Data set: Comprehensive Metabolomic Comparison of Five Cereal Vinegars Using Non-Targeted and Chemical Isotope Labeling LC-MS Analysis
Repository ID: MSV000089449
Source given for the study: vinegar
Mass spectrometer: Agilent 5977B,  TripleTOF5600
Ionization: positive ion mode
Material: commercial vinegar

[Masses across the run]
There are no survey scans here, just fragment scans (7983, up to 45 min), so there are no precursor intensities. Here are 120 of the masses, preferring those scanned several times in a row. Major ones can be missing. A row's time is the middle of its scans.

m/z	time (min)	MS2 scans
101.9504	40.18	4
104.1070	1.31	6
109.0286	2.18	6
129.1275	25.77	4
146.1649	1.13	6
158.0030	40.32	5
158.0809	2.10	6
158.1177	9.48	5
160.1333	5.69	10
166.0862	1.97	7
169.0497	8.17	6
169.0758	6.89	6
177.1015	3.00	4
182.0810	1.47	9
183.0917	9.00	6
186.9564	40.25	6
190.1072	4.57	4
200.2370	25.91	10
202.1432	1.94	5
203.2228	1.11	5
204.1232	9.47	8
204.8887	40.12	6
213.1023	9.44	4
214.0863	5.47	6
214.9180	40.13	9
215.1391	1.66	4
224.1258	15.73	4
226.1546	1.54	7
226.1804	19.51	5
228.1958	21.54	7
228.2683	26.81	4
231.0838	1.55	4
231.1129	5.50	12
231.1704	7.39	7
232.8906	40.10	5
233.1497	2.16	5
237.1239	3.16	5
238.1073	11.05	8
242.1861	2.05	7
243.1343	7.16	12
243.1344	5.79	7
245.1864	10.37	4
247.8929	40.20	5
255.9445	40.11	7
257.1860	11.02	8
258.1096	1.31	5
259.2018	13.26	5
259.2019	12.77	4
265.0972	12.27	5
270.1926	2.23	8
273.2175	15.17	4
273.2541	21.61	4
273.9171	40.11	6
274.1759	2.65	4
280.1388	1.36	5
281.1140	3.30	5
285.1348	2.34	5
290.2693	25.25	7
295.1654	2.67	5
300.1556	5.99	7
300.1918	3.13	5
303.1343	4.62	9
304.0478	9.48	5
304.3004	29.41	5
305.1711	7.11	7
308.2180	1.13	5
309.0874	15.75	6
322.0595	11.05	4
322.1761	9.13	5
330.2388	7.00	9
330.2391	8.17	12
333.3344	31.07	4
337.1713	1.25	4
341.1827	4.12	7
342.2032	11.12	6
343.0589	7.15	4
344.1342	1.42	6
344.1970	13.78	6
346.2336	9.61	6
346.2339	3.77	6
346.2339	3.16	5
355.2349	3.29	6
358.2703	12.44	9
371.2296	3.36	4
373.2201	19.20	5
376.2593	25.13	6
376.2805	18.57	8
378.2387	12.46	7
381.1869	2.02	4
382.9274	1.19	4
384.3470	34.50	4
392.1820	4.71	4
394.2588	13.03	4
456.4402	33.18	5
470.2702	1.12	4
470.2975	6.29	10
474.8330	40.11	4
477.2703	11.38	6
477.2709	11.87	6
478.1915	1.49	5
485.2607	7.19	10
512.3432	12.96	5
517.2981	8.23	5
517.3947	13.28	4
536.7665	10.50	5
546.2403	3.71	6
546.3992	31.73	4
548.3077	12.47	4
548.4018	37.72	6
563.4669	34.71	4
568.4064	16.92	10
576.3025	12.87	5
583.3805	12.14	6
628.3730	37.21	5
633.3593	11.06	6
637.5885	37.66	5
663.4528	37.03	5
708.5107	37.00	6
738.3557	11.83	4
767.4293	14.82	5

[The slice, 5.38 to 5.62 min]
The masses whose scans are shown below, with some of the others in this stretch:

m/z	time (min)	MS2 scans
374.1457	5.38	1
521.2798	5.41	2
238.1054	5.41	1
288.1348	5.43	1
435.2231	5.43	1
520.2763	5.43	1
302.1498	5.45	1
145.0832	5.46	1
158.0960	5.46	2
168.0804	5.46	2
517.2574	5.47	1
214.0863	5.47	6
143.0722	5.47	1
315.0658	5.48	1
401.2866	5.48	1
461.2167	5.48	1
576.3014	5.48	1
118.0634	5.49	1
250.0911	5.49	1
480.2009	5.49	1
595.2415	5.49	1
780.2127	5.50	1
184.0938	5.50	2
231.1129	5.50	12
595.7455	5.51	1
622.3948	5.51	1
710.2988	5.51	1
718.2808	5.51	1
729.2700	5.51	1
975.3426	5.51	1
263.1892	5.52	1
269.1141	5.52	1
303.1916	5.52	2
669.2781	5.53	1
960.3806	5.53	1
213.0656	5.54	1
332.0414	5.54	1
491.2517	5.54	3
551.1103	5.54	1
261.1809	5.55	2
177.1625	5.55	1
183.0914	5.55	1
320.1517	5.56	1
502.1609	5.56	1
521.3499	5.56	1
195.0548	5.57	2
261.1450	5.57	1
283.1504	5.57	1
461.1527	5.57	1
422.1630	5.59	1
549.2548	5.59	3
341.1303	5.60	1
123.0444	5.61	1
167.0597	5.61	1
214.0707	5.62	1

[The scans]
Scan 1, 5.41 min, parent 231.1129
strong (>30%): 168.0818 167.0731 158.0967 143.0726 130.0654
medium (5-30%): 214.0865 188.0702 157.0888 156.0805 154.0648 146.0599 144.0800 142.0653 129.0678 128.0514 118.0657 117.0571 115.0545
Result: Neutral formula C13H14N2O2 ([M+H]+); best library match Tetrahydroharman-3-carboxylic acid, SMILES CC1NC(C(=O)O)Cc2c1[nH]c1ccccc21. Class: Alkaloids and derivatives / Harmala alkaloids.
Annotated peaks: 115.0545 C9H7+; 118.0657 C8H8N+; 130.0654 C9H8N+ indolylmethyl (quinolinium); 142.0653 C10H8N+ loss of C3H7NO2; 143.0726 C10H9N+•; 144.0800 C10H10N+ loss of C3H5NO2; 146.0599 C9H8NO+ loss of C4H7NO; 154.0648 C11H8N+ loss of C2H7NO2; 156.0805 C11H10N+ loss of C2H5NO2; 157.0888 C11H11N+•; 158.0967 C11H12N+ loss of C2H3NO2; 167.0731 C12H9N+•; 168.0818 C12H10N+ loss of CH5NO2

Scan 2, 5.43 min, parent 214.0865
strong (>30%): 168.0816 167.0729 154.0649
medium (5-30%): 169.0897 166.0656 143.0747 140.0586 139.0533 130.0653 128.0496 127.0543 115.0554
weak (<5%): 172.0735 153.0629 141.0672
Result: Elutes with scan 1, and together they fit one molecule, C13H14N2O2, as [M+H]+ there and [M+H-NH3]+ here. That would make the ion C13H12NO2+.
Annotated peaks: 115.0554 C9H7+ loss of C4H5NO2; 127.0543 C10H7+ loss of C3H5NO2; 128.0496 C9H6N+ loss of C4H6O2; 130.0653 C9H8N+ loss of C4H4O2; 139.0533 C11H7+ loss of C2H5NO2; 154.0649 C11H8N+ loss of C2H4O2; 166.0656 C12H8N+ loss of CH4O2; 167.0729 C12H9N+•; 168.0816 C12H10N+ loss of CH2O2

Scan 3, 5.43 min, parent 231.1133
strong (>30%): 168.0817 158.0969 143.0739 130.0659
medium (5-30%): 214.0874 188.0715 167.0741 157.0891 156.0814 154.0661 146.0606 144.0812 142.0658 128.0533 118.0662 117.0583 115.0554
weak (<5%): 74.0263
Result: C13H14N2O2, seen as [M+H]+. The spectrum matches Tetrahydroharman-3-carboxylic acid, C1(C(=O)O)Cc2c([nH]c3ccccc23)C(C)N1 (MSI level 2). Isomers are not excluded. Class: Harmala alkaloids.
Annotated peaks: 115.0554 C9H7+; 117.0583 C8H7N+•; 118.0662 C8H8N+; 130.0659 C9H8N+ indolylmethyl (quinolinium); 142.0658 C10H8N+ loss of C3H7NO2; 143.0739 C10H9N+•; 144.0812 C10H10N+ loss of C3H5NO2; 146.0606 C9H8NO+ loss of C4H7NO; 154.0661 C11H8N+ loss of C2H7NO2; 156.0814 C11H10N+ loss of C2H5NO2; 157.0891 C11H11N+•; 158.0969 C11H12N+ loss of C2H3NO2; 167.0741 C12H9N+•; 168.0817 C12H10N+ loss of CH5NO2

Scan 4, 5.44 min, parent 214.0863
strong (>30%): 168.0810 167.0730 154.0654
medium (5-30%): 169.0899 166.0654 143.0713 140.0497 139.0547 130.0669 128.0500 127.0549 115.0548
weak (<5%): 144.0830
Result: Comes out with scan 1, and together they fit one molecule, C13H14N2O2, as [M+H]+ there and [M+H-NH3]+ here. That would make the ion C13H12NO2+.
Annotated peaks: 115.0548 C9H7+ loss of C4H5NO2; 128.0500 C9H6N+ loss of C4H6O2; 139.0547 C11H7+ loss of C2H5NO2; 140.0497 C10H6N+ loss of C3H6O2; 154.0654 C11H8N+ loss of C2H4O2; 166.0654 C12H8N+ loss of CH4O2; 167.0730 C12H9N+•; 168.0810 C12H10N+ loss of CH2O2

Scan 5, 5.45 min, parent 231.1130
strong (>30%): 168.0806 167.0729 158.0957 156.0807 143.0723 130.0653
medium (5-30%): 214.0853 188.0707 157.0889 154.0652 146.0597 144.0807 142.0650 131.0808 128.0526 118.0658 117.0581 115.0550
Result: C13H14N2O2, seen as [M+H]+. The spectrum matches Tetrahydroharman-3-carboxylic acid, CC1NC(C(=O)O)Cc2c1[nH]c1ccccc21 (MSI level 2). No standard was run, so an isomer is possible. (Harmala alkaloids).
Annotated peaks: 115.0550 C9H7+; 117.0581 C8H7N+•; 118.0658 C8H8N+; 130.0653 C9H8N+ indolylmethyl (quinolinium); 131.0808 C5H11N2O2+; 142.0650 C10H8N+ loss of C3H7NO2; 143.0723 C10H9N+•; 144.0807 C10H10N+ loss of C3H5NO2; 146.0597 C9H8NO+ loss of C4H7NO; 154.0652 C11H8N+ loss of C2H7NO2; 156.0807 C11H10N+ loss of C2H5NO2; 157.0889 C11H11N+•; 158.0957 C11H12N+ loss of C2H3NO2; 167.0729 C12H9N+•; 168.0806 C12H10N+ loss of CH5NO2

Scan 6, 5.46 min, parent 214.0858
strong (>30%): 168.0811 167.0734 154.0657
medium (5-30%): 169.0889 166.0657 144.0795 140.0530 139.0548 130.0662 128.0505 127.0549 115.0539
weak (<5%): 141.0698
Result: Elutes with scan 1, and the two masses fit one molecule, C13H14N2O2, as [M+H]+ there and [M+H-NH3]+ here. The ion is then C13H12NO2+.
Annotated peaks: 115.0539 C9H7+ loss of C4H5NO2; 127.0549 C10H7+ loss of C3H5NO2; 128.0505 C9H6N+ loss of C4H6O2; 130.0662 C9H8N+ loss of C4H4O2; 139.0548 C11H7+ loss of C2H5NO2; 141.0698 C11H9+ loss of C2H3NO2; 154.0657 C11H8N+ loss of C2H4O2; 166.0657 C12H8N+ loss of CH4O2; 167.0734 C12H9N+•; 168.0811 C12H10N+ loss of CH2O2

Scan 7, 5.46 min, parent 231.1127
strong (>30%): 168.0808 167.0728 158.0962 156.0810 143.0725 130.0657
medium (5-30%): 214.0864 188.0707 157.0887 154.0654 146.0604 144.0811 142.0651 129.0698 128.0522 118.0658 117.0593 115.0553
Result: [M+H]+ of Tetrahydroharman-3-carboxylic acid (C13H14N2O2); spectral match. CC1NC(C(=O)O)Cc2c1[nH]c1ccccc21 No standard was run, so an isomer is possible. Class: Harmala alkaloids.
Annotated peaks: 115.0553 C9H7+; 118.0658 C8H8N+; 129.0698 C10H9+; 130.0657 C9H8N+ indolylmethyl (quinolinium); 142.0651 C10H8N+ loss of C3H7NO2; 143.0725 C10H9N+•; 144.0811 C10H10N+ loss of C3H5NO2; 146.0604 C9H8NO+ loss of C4H7NO; 154.0654 C11H8N+ loss of C2H7NO2; 156.0810 C11H10N+ loss of C2H5NO2; 157.0887 C11H11N+•; 158.0962 C11H12N+ loss of C2H3NO2; 167.0728 C12H9N+•; 168.0808 C12H10N+ loss of CH5NO2

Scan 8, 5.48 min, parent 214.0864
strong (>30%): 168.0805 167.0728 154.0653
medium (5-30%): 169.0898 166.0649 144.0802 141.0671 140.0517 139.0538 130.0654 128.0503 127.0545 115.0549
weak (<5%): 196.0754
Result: Appears at about the same time as scan 1, and the two masses fit one molecule, C13H14N2O2, as [M+H]+ there and [M+H-NH3]+ here. The ion is then C13H12NO2+.
Annotated peaks: 115.0549 C9H7+ loss of C4H5NO2; 127.0545 C10H7+ loss of C3H5NO2; 128.0503 C9H6N+ loss of C4H6O2; 130.0654 C9H8N+ loss of C4H4O2; 139.0538 C11H7+ loss of C2H5NO2; 144.0802 C10H10N+ loss of C3H2O2; 154.0653 C11H8N+ loss of C2H4O2; 166.0649 C12H8N+ loss of CH4O2; 167.0728 C12H9N+•; 168.0805 C12H10N+ loss of CH2O2; 196.0754 C13H10NO+ loss of H2O

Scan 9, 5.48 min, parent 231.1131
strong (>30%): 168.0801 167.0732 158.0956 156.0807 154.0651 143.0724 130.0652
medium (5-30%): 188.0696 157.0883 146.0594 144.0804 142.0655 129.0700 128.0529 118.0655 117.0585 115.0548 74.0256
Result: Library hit: Tetrahydroharman-3-carboxylic acid; C13H14N2O2; [M+H]+; CC1NC(C(=O)O)Cc2c1[nH]c1ccccc21. Compound class: Harmala alkaloids.
Annotated peaks: 115.0548 C9H7+; 117.0585 C8H7N+•; 118.0655 C8H8N+; 129.0700 C10H9+; 130.0652 C9H8N+ indolylmethyl (quinolinium); 142.0655 C10H8N+ loss of C3H7NO2; 143.0724 C10H9N+•; 144.0804 C10H10N+ loss of C3H5NO2; 146.0594 C9H8NO+ loss of C4H7NO; 154.0651 C11H8N+ loss of C2H7NO2; 156.0807 C11H10N+ loss of C2H5NO2; 157.0883 C11H11N+•; 158.0956 C11H12N+ loss of C2H3NO2; 167.0732 C12H9N+•; 168.0801 C12H10N+ loss of CH5NO2

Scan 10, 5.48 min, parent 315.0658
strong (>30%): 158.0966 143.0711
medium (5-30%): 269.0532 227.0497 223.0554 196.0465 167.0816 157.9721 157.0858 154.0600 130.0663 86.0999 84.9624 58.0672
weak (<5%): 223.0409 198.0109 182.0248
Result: Low-mass fragments fit 158.0966 C11H12N+, 143.0711 C7H11O3+, 130.0663 C9H8N+. Formula: undetermined. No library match.

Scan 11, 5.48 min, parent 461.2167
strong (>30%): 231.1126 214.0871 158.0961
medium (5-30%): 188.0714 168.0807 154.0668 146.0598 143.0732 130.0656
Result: Comes out with scan 1, and together they fit one molecule, C13H14N2O2, as [M+H]+ there and [2M+H]+ here. That would make the ion C26H29N4O4+.
Annotated peaks: 130.0656 C9H8N+; 146.0598 C9H8NO+; 158.0961 C11H12N+; 168.0807 C12H10N+; 188.0714 C11H10NO2+; 214.0871 C13H12NO2+; 231.1126 C13H15N2O2+

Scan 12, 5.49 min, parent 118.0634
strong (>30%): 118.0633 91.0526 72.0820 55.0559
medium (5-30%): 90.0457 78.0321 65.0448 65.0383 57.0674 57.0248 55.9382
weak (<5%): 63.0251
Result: Neutral losses: HCN to 91.0526. Low-mass fragments fit 65.0383 C5H5+. Formula: undetermined. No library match.

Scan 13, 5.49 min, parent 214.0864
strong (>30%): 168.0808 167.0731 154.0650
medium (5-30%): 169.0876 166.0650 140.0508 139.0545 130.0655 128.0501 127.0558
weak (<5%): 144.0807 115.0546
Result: Appears at about the same time as scan 1, and together they fit one molecule, C13H14N2O2, as [M+H]+ there and [M+H-NH3]+ here. That would make the ion C13H12NO2+.
Annotated peaks: 115.0546 C9H7+ loss of C4H5NO2; 128.0501 C9H6N+ loss of C4H6O2; 130.0655 C9H8N+ loss of C4H4O2; 139.0545 C11H7+ loss of C2H5NO2; 140.0508 C10H6N+ loss of C3H6O2; 144.0807 C10H10N+ loss of C3H2O2; 154.0650 C11H8N+ loss of C2H4O2; 166.0650 C12H8N+ loss of CH4O2; 167.0731 C12H9N+•; 168.0808 C12H10N+ loss of CH2O2

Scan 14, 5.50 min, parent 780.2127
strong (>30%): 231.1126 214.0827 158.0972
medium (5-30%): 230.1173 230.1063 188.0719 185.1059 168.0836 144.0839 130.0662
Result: Low-mass fragments fit 158.0972 C11H12N+, 130.0662 C9H8N+. Formula: undetermined. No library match.

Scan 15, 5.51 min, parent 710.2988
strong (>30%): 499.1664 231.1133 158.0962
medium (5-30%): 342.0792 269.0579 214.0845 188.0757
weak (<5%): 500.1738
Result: Low-mass fragments fit 158.0962 C11H12N+. Formula candidates: C27H53NO18P+ 0.10. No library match.

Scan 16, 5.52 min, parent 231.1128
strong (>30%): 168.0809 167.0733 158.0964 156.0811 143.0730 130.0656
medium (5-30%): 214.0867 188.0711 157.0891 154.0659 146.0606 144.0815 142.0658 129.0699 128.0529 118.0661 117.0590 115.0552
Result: Neutral formula C13H14N2O2 ([M+H]+); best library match Tetrahydroharman-3-carboxylic acid, SMILES CC1NC(C(=O)O)Cc2c1[nH]c1ccccc21. Belongs to Alkaloids and derivatives / Harmala alkaloids.
Annotated peaks: 115.0552 C9H7+; 118.0661 C8H8N+; 129.0699 C10H9+; 130.0656 C9H8N+ indolylmethyl (quinolinium); 142.0658 C10H8N+ loss of C3H7NO2; 143.0730 C10H9N+•; 144.0815 C10H10N+ loss of C3H5NO2; 146.0606 C9H8NO+ loss of C4H7NO; 154.0659 C11H8N+ loss of C2H7NO2; 156.0811 C11H10N+ loss of C2H5NO2; 157.0891 C11H11N+•; 158.0964 C11H12N+ loss of C2H3NO2; 167.0733 C12H9N+•; 168.0809 C12H10N+ loss of CH5NO2

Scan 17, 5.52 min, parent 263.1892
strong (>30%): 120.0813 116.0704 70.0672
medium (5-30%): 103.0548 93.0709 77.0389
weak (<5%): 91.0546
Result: Formula: undetermined. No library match.

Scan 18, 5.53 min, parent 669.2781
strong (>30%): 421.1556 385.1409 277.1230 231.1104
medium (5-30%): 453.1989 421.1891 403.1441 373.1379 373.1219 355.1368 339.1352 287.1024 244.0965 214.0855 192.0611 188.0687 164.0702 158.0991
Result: Formula only (level 4): C36H39F3N2O7, [M+H]+.
Annotated peaks: 158.0991 C8H13FNO+; 164.0702 C9H10NO2+; 188.0687 C9H9F3N+; 192.0611 C11H8F2N+; 231.1104 C11H14F3N2+

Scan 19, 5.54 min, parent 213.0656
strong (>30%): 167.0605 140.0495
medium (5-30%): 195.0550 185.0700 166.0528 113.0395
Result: Likely formula C12H8N2O2 ([M+H]+, ion C12H9N2O2+). (p = 0.99).
Annotated peaks: 113.0395 C9H5+; 140.0495 C10H6N+ loss of C2H3NO2; 167.0605 C11H7N2+ loss of CH2O2; 185.0700 C11H9N2O+ loss of CO; 195.0550 C12H7N2O+ loss of H2O

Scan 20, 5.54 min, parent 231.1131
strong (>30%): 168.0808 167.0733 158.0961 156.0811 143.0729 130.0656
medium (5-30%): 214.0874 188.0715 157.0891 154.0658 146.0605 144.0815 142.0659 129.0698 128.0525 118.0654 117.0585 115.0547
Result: [M+H]+, C13H14N2O2, CC1NC(C(=O)O)Cc2c1[nH]c1ccccc21, Tetrahydroharman-3-carboxylic acid [level 2]. Belongs to Alkaloids and derivatives > Harmala alkaloids.
Annotated peaks: 115.0547 C9H7+; 117.0585 C8H7N+•; 118.0654 C8H8N+; 129.0698 C10H9+; 130.0656 C9H8N+ indolylmethyl (quinolinium); 142.0659 C10H8N+ loss of C3H7NO2; 143.0729 C10H9N+•; 144.0815 C10H10N+ loss of C3H5NO2; 146.0605 C9H8NO+ loss of C4H7NO; 154.0658 C11H8N+ loss of C2H7NO2; 156.0811 C11H10N+ loss of C2H5NO2; 157.0891 C11H11N+•; 158.0961 C11H12N+ loss of C2H3NO2; 167.0733 C12H9N+•; 168.0808 C12H10N+ loss of CH5NO2

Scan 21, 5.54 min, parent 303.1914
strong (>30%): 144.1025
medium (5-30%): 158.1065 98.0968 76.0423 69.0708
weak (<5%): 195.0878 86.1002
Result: Likely formula C14H26N2O5 ([M+H]+, ion C14H27N2O5+). (p = 0.92). Likely class: Carboxylic acids and derivatives.
Annotated peaks: 69.0708 C5H9+; 98.0968 C6H12N+; 144.1025 C7H14NO2+

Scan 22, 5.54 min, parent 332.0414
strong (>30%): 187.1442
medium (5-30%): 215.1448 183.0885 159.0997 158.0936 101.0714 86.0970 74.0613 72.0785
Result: Low-mass fragments fit 101.0714 C4H9N2O+, 86.0970 C5H12N+, 74.0613 C3H8NO+. Formula: undetermined. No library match.

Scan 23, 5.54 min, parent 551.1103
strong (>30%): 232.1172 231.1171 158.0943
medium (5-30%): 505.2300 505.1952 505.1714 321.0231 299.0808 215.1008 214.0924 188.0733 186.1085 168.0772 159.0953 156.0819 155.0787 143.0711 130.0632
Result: Low-mass fragments fit 156.0819 C11H10N+, 143.0711 C7H11O3+. Formula: undetermined. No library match.

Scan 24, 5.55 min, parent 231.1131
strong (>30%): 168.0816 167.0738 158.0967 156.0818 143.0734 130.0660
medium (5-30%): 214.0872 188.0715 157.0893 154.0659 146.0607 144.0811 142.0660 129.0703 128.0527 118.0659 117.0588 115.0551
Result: Neutral formula C13H14N2O2 ([M+H]+); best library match Tetrahydroharman-3-carboxylic acid, SMILES CC1NC(C(=O)O)Cc2c1[nH]c1ccccc21. A positional isomer or stereoisomer could give the same spectrum. Class: Alkaloids and derivatives > Harmala alkaloids.
Annotated peaks: 115.0551 C9H7+; 118.0659 C8H8N+; 129.0703 C10H9+; 130.0660 C9H8N+ indolylmethyl (quinolinium); 142.0660 C10H8N+ loss of C3H7NO2; 143.0734 C10H9N+•; 144.0811 C10H10N+ loss of C3H5NO2; 146.0607 C9H8NO+ loss of C4H7NO; 154.0659 C11H8N+ loss of C2H7NO2; 156.0818 C11H10N+ loss of C2H5NO2; 157.0893 C11H11N+•; 158.0967 C11H12N+ loss of C2H3NO2; 167.0738 C12H9N+•; 168.0816 C12H10N+ loss of CH5NO2

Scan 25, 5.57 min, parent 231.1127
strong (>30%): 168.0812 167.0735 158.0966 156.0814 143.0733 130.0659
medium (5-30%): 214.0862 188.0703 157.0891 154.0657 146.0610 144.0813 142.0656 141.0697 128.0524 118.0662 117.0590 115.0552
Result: Tetrahydroharman-3-carboxylic acid, C13H14N2O2, [M+H]+, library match (level 2). SMILES C(=O)(O)C1Cc2c([nH]c3ccccc23)C(C)N1 Isomers are not excluded. Compound class: Harmala alkaloids.
Annotated peaks: 115.0552 C9H7+; 118.0662 C8H8N+; 130.0659 C9H8N+ indolylmethyl (quinolinium); 141.0697 C11H9+ loss of C2H6N2O2; 142.0656 C10H8N+ loss of C3H7NO2; 143.0733 C10H9N+•; 144.0813 C10H10N+ loss of C3H5NO2; 146.0610 C9H8NO+ loss of C4H7NO; 154.0657 C11H8N+ loss of C2H7NO2; 156.0814 C11H10N+ loss of C2H5NO2; 157.0891 C11H11N+•; 158.0966 C11H12N+ loss of C2H3NO2; 167.0735 C12H9N+•; 168.0812 C12H10N+ loss of CH5NO2

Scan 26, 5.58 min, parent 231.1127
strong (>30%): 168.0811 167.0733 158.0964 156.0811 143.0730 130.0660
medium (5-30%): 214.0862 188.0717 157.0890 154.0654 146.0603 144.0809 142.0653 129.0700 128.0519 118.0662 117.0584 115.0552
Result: Neutral formula C13H14N2O2 ([M+H]+); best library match Tetrahydroharman-3-carboxylic acid, SMILES CC1NC(C(=O)O)Cc2c1[nH]c1ccccc21. Compound class: Alkaloids and derivatives > Harmala alkaloids.
Annotated peaks: 115.0552 C9H7+; 117.0584 C8H7N+•; 118.0662 C8H8N+; 129.0700 C10H9+; 130.0660 C9H8N+ indolylmethyl (quinolinium); 142.0653 C10H8N+ loss of C3H7NO2; 143.0730 C10H9N+•; 144.0809 C10H10N+ loss of C3H5NO2; 146.0603 C9H8NO+ loss of C4H7NO; 154.0654 C11H8N+ loss of C2H7NO2; 156.0811 C11H10N+ loss of C2H5NO2; 157.0890 C11H11N+•; 158.0964 C11H12N+ loss of C2H3NO2; 167.0733 C12H9N+•; 168.0811 C12H10N+ loss of CH5NO2

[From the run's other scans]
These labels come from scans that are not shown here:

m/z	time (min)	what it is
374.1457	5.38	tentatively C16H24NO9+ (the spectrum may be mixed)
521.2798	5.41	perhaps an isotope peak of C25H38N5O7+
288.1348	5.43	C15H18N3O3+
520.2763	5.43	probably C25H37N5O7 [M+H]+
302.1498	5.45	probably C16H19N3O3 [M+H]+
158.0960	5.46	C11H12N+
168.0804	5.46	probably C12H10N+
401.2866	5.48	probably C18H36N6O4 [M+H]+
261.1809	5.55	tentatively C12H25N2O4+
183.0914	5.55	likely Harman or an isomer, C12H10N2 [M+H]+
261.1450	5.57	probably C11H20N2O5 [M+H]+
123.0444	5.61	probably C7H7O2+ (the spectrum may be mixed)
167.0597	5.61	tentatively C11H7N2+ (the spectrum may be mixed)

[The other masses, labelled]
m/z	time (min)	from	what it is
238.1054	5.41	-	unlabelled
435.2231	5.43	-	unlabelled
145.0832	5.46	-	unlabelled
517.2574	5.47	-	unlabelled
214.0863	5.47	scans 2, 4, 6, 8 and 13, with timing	probably [M+H-NH3]+ of the molecule that gives 231.1129 (putatively Tetrahydroharman-3-carboxylic acid)
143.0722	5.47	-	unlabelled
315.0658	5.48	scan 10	unlabelled
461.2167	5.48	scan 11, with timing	probably [2M+H]+ of the molecule that gives 231.1129 (putatively Tetrahydroharman-3-carboxylic acid)
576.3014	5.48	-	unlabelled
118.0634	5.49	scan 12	unlabelled
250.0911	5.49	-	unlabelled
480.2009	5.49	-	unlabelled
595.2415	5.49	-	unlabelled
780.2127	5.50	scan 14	unlabelled
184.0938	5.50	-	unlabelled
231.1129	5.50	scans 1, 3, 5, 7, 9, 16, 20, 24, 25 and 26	putatively Tetrahydroharman-3-carboxylic acid, C13H14N2O2 [M+H]+
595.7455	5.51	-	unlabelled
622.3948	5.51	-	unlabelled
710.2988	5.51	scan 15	unlabelled
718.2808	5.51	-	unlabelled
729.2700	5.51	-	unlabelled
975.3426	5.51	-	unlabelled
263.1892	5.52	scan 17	unlabelled
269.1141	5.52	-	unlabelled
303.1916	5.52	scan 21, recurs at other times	probably C14H26N2O5 [M+H]+ (perhaps background, or a peak's tail)
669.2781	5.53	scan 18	probably C36H39F3N2O7 [M+H]+
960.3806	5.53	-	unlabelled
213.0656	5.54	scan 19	probably C12H8N2O2 [M+H]+
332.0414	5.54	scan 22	unlabelled
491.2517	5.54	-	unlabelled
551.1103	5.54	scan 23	unlabelled
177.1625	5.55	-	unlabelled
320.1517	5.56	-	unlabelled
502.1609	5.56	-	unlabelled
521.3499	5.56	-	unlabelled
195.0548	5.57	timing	probably [M+H-H2O]+ of the molecule that gives 213.0656 (C12H8N2O2)
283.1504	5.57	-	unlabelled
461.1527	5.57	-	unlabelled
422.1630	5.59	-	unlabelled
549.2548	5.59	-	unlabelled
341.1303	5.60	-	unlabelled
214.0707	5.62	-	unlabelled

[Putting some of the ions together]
- At 5.50 min, 3 masses probably come from one molecule, putatively Tetrahydroharman-3-carboxylic acid (C13H14N2O2): 231.1129 [M+H]+, 461.2167 [2M+H]+ and 214.0863 [M+H-NH3]+.
- At 5.54 min, 2 masses probably come from one molecule, C12H8N2O2: 213.0656 [M+H]+ and 195.0548 [M+H-H2O]+.